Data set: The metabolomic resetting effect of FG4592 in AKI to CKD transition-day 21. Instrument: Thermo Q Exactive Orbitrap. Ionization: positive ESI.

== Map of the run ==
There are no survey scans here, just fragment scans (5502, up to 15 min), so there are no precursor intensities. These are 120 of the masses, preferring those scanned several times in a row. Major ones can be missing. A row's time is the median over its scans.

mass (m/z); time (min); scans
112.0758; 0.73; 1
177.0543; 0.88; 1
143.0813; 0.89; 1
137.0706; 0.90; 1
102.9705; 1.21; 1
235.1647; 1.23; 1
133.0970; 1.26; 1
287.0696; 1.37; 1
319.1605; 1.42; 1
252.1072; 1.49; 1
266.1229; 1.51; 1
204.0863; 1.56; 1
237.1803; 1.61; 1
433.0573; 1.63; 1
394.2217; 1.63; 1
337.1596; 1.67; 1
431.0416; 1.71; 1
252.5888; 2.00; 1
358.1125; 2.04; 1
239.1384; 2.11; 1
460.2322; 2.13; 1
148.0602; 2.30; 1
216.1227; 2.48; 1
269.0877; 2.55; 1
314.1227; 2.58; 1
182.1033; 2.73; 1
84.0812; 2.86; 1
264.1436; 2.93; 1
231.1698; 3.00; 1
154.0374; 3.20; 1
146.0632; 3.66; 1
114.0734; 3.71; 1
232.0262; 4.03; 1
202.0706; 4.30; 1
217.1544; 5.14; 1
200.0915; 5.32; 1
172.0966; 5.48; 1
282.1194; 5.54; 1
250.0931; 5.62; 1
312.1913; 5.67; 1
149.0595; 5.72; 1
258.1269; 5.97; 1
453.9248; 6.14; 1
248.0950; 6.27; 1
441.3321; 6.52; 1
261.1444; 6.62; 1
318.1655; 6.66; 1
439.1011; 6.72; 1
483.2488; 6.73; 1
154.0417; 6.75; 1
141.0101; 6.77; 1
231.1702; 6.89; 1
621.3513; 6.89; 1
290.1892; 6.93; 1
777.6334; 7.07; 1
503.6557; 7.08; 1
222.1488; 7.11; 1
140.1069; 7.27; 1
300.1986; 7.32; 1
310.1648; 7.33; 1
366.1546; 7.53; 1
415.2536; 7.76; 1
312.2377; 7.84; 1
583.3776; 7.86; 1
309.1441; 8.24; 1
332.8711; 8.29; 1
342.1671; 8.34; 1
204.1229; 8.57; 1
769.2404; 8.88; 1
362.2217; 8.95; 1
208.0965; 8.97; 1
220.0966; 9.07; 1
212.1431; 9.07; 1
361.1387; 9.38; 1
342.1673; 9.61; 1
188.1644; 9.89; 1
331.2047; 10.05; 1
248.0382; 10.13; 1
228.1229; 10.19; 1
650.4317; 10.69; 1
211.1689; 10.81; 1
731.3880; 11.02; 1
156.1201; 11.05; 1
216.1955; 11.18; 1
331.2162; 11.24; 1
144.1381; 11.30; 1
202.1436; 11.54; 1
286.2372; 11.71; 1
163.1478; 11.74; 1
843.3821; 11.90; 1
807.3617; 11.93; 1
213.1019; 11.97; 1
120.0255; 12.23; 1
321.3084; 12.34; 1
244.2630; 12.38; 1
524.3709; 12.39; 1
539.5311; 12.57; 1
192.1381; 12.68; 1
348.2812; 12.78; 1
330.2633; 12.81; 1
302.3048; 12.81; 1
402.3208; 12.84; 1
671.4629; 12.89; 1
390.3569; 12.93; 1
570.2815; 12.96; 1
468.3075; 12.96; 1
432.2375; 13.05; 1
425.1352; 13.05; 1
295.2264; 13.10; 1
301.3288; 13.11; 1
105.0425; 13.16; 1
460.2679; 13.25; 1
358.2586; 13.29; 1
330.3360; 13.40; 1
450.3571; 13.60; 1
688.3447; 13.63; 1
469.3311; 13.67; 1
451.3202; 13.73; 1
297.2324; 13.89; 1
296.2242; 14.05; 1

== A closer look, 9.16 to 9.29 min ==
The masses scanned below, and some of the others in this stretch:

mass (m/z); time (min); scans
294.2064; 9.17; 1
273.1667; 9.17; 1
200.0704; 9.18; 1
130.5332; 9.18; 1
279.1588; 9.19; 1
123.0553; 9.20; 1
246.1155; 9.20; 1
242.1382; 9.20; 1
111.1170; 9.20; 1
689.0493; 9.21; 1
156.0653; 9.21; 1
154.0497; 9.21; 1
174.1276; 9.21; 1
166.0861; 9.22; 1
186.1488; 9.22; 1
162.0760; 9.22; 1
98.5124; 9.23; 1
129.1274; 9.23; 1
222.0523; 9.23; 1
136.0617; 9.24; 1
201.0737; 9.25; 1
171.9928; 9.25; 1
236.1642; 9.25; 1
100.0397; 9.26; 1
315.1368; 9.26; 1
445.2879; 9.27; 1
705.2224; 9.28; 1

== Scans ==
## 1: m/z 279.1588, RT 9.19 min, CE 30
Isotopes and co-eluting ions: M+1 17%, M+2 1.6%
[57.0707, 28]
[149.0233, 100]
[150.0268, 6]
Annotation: [M+H]+ of C16H22O4; a weak lead is Dibutyl phthalate, CCCCOC(=O)c1ccccc1C(=O)OCCCC or something close to it. Class: Benzene and substituted derivatives.
Peak assignments:
  57.0707 C4H9+
  149.0233 C8H5O3+

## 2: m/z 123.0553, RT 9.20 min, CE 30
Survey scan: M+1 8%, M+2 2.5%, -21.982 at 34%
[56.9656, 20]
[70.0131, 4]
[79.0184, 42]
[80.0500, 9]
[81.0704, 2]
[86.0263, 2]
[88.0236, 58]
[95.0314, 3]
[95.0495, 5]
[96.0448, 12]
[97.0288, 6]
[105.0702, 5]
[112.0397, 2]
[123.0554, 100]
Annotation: C6H7N2O+; most likely C6H6N2O as [M+H]+. No structure assigned.

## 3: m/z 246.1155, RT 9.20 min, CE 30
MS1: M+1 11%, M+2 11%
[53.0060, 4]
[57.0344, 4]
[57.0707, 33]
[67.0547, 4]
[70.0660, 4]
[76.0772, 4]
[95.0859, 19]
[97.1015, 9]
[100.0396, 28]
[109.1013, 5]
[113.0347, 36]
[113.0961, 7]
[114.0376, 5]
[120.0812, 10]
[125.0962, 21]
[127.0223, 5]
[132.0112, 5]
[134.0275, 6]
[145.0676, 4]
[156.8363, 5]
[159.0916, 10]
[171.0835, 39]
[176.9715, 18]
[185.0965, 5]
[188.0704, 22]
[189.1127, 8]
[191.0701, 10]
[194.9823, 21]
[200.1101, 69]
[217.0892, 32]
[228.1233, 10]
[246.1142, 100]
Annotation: Mass differences fit CH2O2 to 200.1101, C2H5NO2 to 171.0835. Fragments with one fitting formula: 125.0962 C8H13O+, 113.0961 C7H13O+, 109.1013 C8H13+, 100.0396 C4H6NO2+, 97.1015 C7H13+, 95.0859 C7H11+, 67.0547 C5H7+.

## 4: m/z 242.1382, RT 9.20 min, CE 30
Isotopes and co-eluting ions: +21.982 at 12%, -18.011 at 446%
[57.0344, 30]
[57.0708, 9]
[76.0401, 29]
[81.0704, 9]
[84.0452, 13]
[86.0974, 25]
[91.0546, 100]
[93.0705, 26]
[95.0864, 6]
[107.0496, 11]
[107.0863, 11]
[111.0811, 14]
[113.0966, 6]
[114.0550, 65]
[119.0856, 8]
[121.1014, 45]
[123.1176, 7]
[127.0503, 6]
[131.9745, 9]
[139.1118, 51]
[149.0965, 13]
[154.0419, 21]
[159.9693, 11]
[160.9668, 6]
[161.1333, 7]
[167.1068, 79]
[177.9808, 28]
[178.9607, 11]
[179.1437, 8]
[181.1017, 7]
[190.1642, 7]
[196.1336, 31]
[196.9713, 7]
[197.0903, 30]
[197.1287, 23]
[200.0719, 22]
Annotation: C12H20NO4+; most likely C12H19NO4 as [M+H]+. No structure assigned.
Peak assignments:
  57.0344 C3H5O+
  57.0708 C4H9+
  76.0401 C2H6NO2+
  81.0704 C6H9+
  84.0452 C4H6NO+
  86.0974 C5H12N+
  91.0546 C7H7+
  93.0705 C7H9+
  95.0864 C7H11+
  107.0496 C7H7O+
  107.0863 C8H11+
  111.0811 C7H11O+
  113.0966 C7H13O+
  114.0550 C5H8NO2+
  119.0856 C9H11+
  121.1014 C9H13+
  123.1176 C9H15+
  139.1118 C9H15O+
  149.0965 C10H13O+
  167.1068 C10H15O2+
  196.1336 C11H18NO2+

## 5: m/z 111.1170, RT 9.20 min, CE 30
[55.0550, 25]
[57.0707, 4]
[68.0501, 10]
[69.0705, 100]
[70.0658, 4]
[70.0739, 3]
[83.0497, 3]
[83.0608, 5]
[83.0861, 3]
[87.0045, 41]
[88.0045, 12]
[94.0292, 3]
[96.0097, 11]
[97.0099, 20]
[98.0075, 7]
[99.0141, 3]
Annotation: Best ion formula, uncertain: C8H15+. The spectrum may be mixed.
Peak assignments:
  55.0550 C4H7+
  69.0705 C5H9+

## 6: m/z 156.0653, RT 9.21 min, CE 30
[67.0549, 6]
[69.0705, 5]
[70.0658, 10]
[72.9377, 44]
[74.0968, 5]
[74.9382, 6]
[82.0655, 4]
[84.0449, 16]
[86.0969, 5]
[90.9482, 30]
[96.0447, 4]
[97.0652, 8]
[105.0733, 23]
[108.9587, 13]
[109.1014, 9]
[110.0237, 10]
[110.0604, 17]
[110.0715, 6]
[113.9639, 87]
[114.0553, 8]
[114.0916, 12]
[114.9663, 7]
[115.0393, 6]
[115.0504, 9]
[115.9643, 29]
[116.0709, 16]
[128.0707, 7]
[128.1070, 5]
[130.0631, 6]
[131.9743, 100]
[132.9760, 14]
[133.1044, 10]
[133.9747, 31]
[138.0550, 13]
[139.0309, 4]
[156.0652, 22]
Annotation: Best ion formula, uncertain: C7H10NO3+. The call may need more than this one scan. Some main peaks are unassigned, so the spectrum may be mixed. The spectrum may be mixed.

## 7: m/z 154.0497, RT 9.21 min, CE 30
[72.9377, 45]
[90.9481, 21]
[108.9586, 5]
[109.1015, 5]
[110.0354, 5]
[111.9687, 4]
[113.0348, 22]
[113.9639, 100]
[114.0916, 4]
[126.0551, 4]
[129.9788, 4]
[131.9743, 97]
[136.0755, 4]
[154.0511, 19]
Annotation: Likely inorganic or metal-containing ion. The spectrum may be mixed.

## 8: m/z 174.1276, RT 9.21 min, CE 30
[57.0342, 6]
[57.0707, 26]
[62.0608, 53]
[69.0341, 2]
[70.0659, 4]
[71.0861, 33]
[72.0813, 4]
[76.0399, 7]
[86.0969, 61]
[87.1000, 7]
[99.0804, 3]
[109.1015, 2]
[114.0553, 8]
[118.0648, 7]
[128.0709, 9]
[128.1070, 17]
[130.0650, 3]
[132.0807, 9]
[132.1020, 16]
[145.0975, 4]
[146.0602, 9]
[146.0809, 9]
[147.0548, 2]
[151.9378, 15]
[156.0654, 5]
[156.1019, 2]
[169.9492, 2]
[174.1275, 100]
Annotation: Best ion formula, uncertain: C12H16N+. The spectrum may be mixed.

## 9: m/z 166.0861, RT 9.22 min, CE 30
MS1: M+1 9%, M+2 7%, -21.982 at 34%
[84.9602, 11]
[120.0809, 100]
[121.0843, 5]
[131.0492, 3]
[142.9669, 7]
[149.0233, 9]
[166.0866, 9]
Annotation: The ion is C9H12NO2+.
Peak assignments:
  120.0809 C8H10N+
  166.0866 precursor

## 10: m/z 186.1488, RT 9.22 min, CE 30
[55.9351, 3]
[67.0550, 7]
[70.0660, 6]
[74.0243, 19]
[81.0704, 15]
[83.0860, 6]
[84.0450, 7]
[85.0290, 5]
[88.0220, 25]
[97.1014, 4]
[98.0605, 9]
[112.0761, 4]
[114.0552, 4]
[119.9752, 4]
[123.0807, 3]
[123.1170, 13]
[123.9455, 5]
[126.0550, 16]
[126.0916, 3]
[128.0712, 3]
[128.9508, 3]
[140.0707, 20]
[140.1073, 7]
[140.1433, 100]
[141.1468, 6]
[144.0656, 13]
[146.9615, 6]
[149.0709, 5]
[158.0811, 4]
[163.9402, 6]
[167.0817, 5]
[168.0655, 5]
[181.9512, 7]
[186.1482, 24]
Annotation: C10H20NO2+; most likely C10H19NO2 as [M+H]+. No structure assigned. Class: Carboxylic acids and derivatives.
Structure candidates for C10H19NO2 [M+H]+, most likely first:
  5-pentylpyrrolidine-2-carboxylic acid, CCCCCC1CCC(C(=O)O)N1, p=13%
  2-aminodec-4-enoic acid, CCCCCC=CCC(N)C(=O)O, p=11%
  not listed, p=76%
Peak assignments:
  67.0550 C5H7+
  70.0660 C4H8N+
  74.0243 C2H4NO2+
  81.0704 C6H9+
  83.0860 C6H11+
  84.0450 C4H6NO+
  85.0290 C4H5O2+
  98.0605 C5H8NO+
  112.0761 C6H10NO+
  114.0552 C5H8NO2+
  123.1170 C9H15+
  140.1073 C8H14NO+
  140.1433 C9H18N+
  186.1482 precursor

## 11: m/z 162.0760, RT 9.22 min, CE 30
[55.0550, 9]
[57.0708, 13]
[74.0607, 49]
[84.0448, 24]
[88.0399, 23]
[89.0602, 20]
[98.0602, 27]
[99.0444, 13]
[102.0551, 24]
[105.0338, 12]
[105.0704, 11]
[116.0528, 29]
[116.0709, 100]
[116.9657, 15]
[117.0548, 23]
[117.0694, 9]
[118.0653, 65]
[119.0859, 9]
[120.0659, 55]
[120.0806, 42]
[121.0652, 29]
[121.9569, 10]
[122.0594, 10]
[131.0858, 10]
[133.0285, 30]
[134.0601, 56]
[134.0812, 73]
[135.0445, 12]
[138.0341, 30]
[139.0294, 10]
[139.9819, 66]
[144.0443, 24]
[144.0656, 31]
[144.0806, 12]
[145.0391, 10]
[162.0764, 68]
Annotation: C6H12NO4+; most likely C6H11NO4 as [M+H]+. No structure assigned. Class: Carboxylic acids and derivatives.
Peak assignments:
  55.0550 C4H7+
  57.0708 C4H9+
  74.0607 C3H8NO+
  84.0448 C4H6NO+
  88.0399 C3H6NO2+
  89.0602 C4H9O2+
  98.0602 C5H8NO+
  99.0444 C5H7O2+
  102.0551 C4H8NO2+
  116.0709 C5H10NO2+
  117.0548 C5H9O3+
  120.0659 C4H10NO3+
  134.0812 C5H12NO3+
  144.0656 C6H10NO3+
  162.0764 precursor

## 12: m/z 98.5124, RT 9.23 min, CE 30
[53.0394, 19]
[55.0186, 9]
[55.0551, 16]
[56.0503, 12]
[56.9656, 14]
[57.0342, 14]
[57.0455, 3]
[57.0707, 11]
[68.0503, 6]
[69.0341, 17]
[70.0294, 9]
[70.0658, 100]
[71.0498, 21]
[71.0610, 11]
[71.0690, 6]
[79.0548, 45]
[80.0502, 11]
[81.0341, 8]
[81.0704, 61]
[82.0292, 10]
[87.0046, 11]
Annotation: Unknown. The spectrum may be mixed.

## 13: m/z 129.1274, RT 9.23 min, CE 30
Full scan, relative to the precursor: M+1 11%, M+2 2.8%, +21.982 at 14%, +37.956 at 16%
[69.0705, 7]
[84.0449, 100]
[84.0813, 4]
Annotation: Best ion formula, uncertain: C8H17O+. This ion alone may not settle the call. Some main peaks are unassigned, so the spectrum may be mixed.

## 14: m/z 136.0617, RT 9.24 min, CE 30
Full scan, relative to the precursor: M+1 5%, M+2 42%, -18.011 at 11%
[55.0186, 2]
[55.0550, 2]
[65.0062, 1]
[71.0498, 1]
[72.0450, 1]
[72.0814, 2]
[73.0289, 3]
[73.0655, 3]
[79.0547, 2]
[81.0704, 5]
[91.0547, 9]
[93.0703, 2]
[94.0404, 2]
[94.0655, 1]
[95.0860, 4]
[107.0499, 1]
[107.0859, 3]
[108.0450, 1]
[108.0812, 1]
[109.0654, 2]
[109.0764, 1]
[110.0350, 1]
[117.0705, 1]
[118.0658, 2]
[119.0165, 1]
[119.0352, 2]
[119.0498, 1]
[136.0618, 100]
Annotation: Best ion formula, uncertain: C5H6N5+.

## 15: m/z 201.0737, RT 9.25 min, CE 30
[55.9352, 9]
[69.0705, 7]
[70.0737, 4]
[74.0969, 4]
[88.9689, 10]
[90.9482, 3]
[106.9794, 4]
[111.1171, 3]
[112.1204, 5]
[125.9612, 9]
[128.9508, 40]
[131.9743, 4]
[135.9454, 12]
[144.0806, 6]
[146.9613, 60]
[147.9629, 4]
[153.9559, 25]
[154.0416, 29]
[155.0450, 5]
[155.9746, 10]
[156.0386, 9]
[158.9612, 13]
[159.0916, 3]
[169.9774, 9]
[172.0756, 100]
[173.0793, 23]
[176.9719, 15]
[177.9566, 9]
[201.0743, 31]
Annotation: Fragments with one fitting formula: 69.0705 C5H9+. The spectrum may be mixed.

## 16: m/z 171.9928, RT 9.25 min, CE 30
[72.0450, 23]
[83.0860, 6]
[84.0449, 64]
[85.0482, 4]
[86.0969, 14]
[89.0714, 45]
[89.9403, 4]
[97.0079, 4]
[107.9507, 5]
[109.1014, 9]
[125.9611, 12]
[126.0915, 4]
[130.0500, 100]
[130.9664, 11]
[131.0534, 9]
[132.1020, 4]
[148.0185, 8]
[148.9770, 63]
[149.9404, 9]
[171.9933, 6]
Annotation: Not annotated. The spectrum may be mixed.

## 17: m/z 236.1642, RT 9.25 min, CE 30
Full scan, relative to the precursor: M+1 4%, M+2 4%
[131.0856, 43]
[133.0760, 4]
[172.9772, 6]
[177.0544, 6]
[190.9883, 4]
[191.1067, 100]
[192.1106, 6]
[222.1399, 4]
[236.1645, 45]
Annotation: Mass differences fit C2H7N to 191.1067. Candidate ion formulas, none certain: C14H22NO2+ 0.79. Top candidate: [M+H]+ of C14H21NO2. If C14H22NO2+: assigned ions: 191.1067 C12H15O2+, 131.0856 C10H11+.

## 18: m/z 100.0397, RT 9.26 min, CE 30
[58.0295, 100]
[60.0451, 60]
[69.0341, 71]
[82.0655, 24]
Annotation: C4H6NO2+; most likely C4H5NO2 as [M+H]+. No structure assigned. The spectrum may be mixed.
Peak assignments:
  58.0295 C2H4NO+

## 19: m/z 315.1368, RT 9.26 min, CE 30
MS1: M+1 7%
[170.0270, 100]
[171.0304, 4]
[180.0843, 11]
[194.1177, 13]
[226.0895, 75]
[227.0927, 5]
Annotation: Candidate ion formulas, none certain: C14H23N2O4S+ 0.56. Top candidate: [M+H]+ of C14H22N2O4S. If C14H23N2O4S+: fragment formulas: 226.0895 C11H16NO2S+, 194.1177 C11H16NO2+, 180.0843 C10H14NS+, 170.0270 C7H8NO2S+.

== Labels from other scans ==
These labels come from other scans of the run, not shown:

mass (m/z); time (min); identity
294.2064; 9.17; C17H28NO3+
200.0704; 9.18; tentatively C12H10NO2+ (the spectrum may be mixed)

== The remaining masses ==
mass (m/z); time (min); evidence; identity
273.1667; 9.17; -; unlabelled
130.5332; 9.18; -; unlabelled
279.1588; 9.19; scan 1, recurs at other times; tentatively Dibutyl phthalate or an isomer, C16H22O4 [M+H]+, usually a lab contaminant (perhaps background, or a peak's tail)
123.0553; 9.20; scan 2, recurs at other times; probably C6H6N2O [M+H]+ (perhaps background, or a peak's tail)
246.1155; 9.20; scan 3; unlabelled
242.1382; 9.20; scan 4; probably C12H19NO4 [M+H]+
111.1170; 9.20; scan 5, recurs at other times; tentatively C8H15+ (the spectrum may be mixed) (perhaps background, or a peak's tail)
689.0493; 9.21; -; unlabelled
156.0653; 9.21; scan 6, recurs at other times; tentatively C7H10NO3+ (the spectrum may be mixed) (perhaps background, or a peak's tail)
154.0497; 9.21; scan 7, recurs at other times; probably an inorganic or metal-containing ion (perhaps background, or a peak's tail)
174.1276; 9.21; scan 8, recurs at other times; tentatively C12H16N+ (the spectrum may be mixed) (perhaps background, or a peak's tail)
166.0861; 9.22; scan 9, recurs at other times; C9H12NO2+ (perhaps background, or a peak's tail)
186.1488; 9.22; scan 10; probably C10H19NO2 [M+H]+
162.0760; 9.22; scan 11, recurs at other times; probably C6H11NO4 [M+H]+ (perhaps background, or a peak's tail)
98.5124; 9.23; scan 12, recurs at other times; unlabelled (perhaps background, or a peak's tail)
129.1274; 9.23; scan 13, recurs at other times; tentatively C8H17O+ (the spectrum may be mixed) (perhaps background, or a peak's tail)
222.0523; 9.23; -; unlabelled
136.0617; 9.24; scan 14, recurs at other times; tentatively C5H6N5+ (perhaps background, or a peak's tail)
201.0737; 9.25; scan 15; unlabelled
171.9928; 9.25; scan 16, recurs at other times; unlabelled (perhaps background, or a peak's tail)
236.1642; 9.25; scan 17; unlabelled
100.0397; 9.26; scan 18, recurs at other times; probably C4H5NO2 [M+H]+ (the spectrum may be mixed) (perhaps background, or a peak's tail)
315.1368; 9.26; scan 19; unlabelled
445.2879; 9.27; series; likely an ethoxylated polymer, one of a series 44.026 Da apart in neutral mass
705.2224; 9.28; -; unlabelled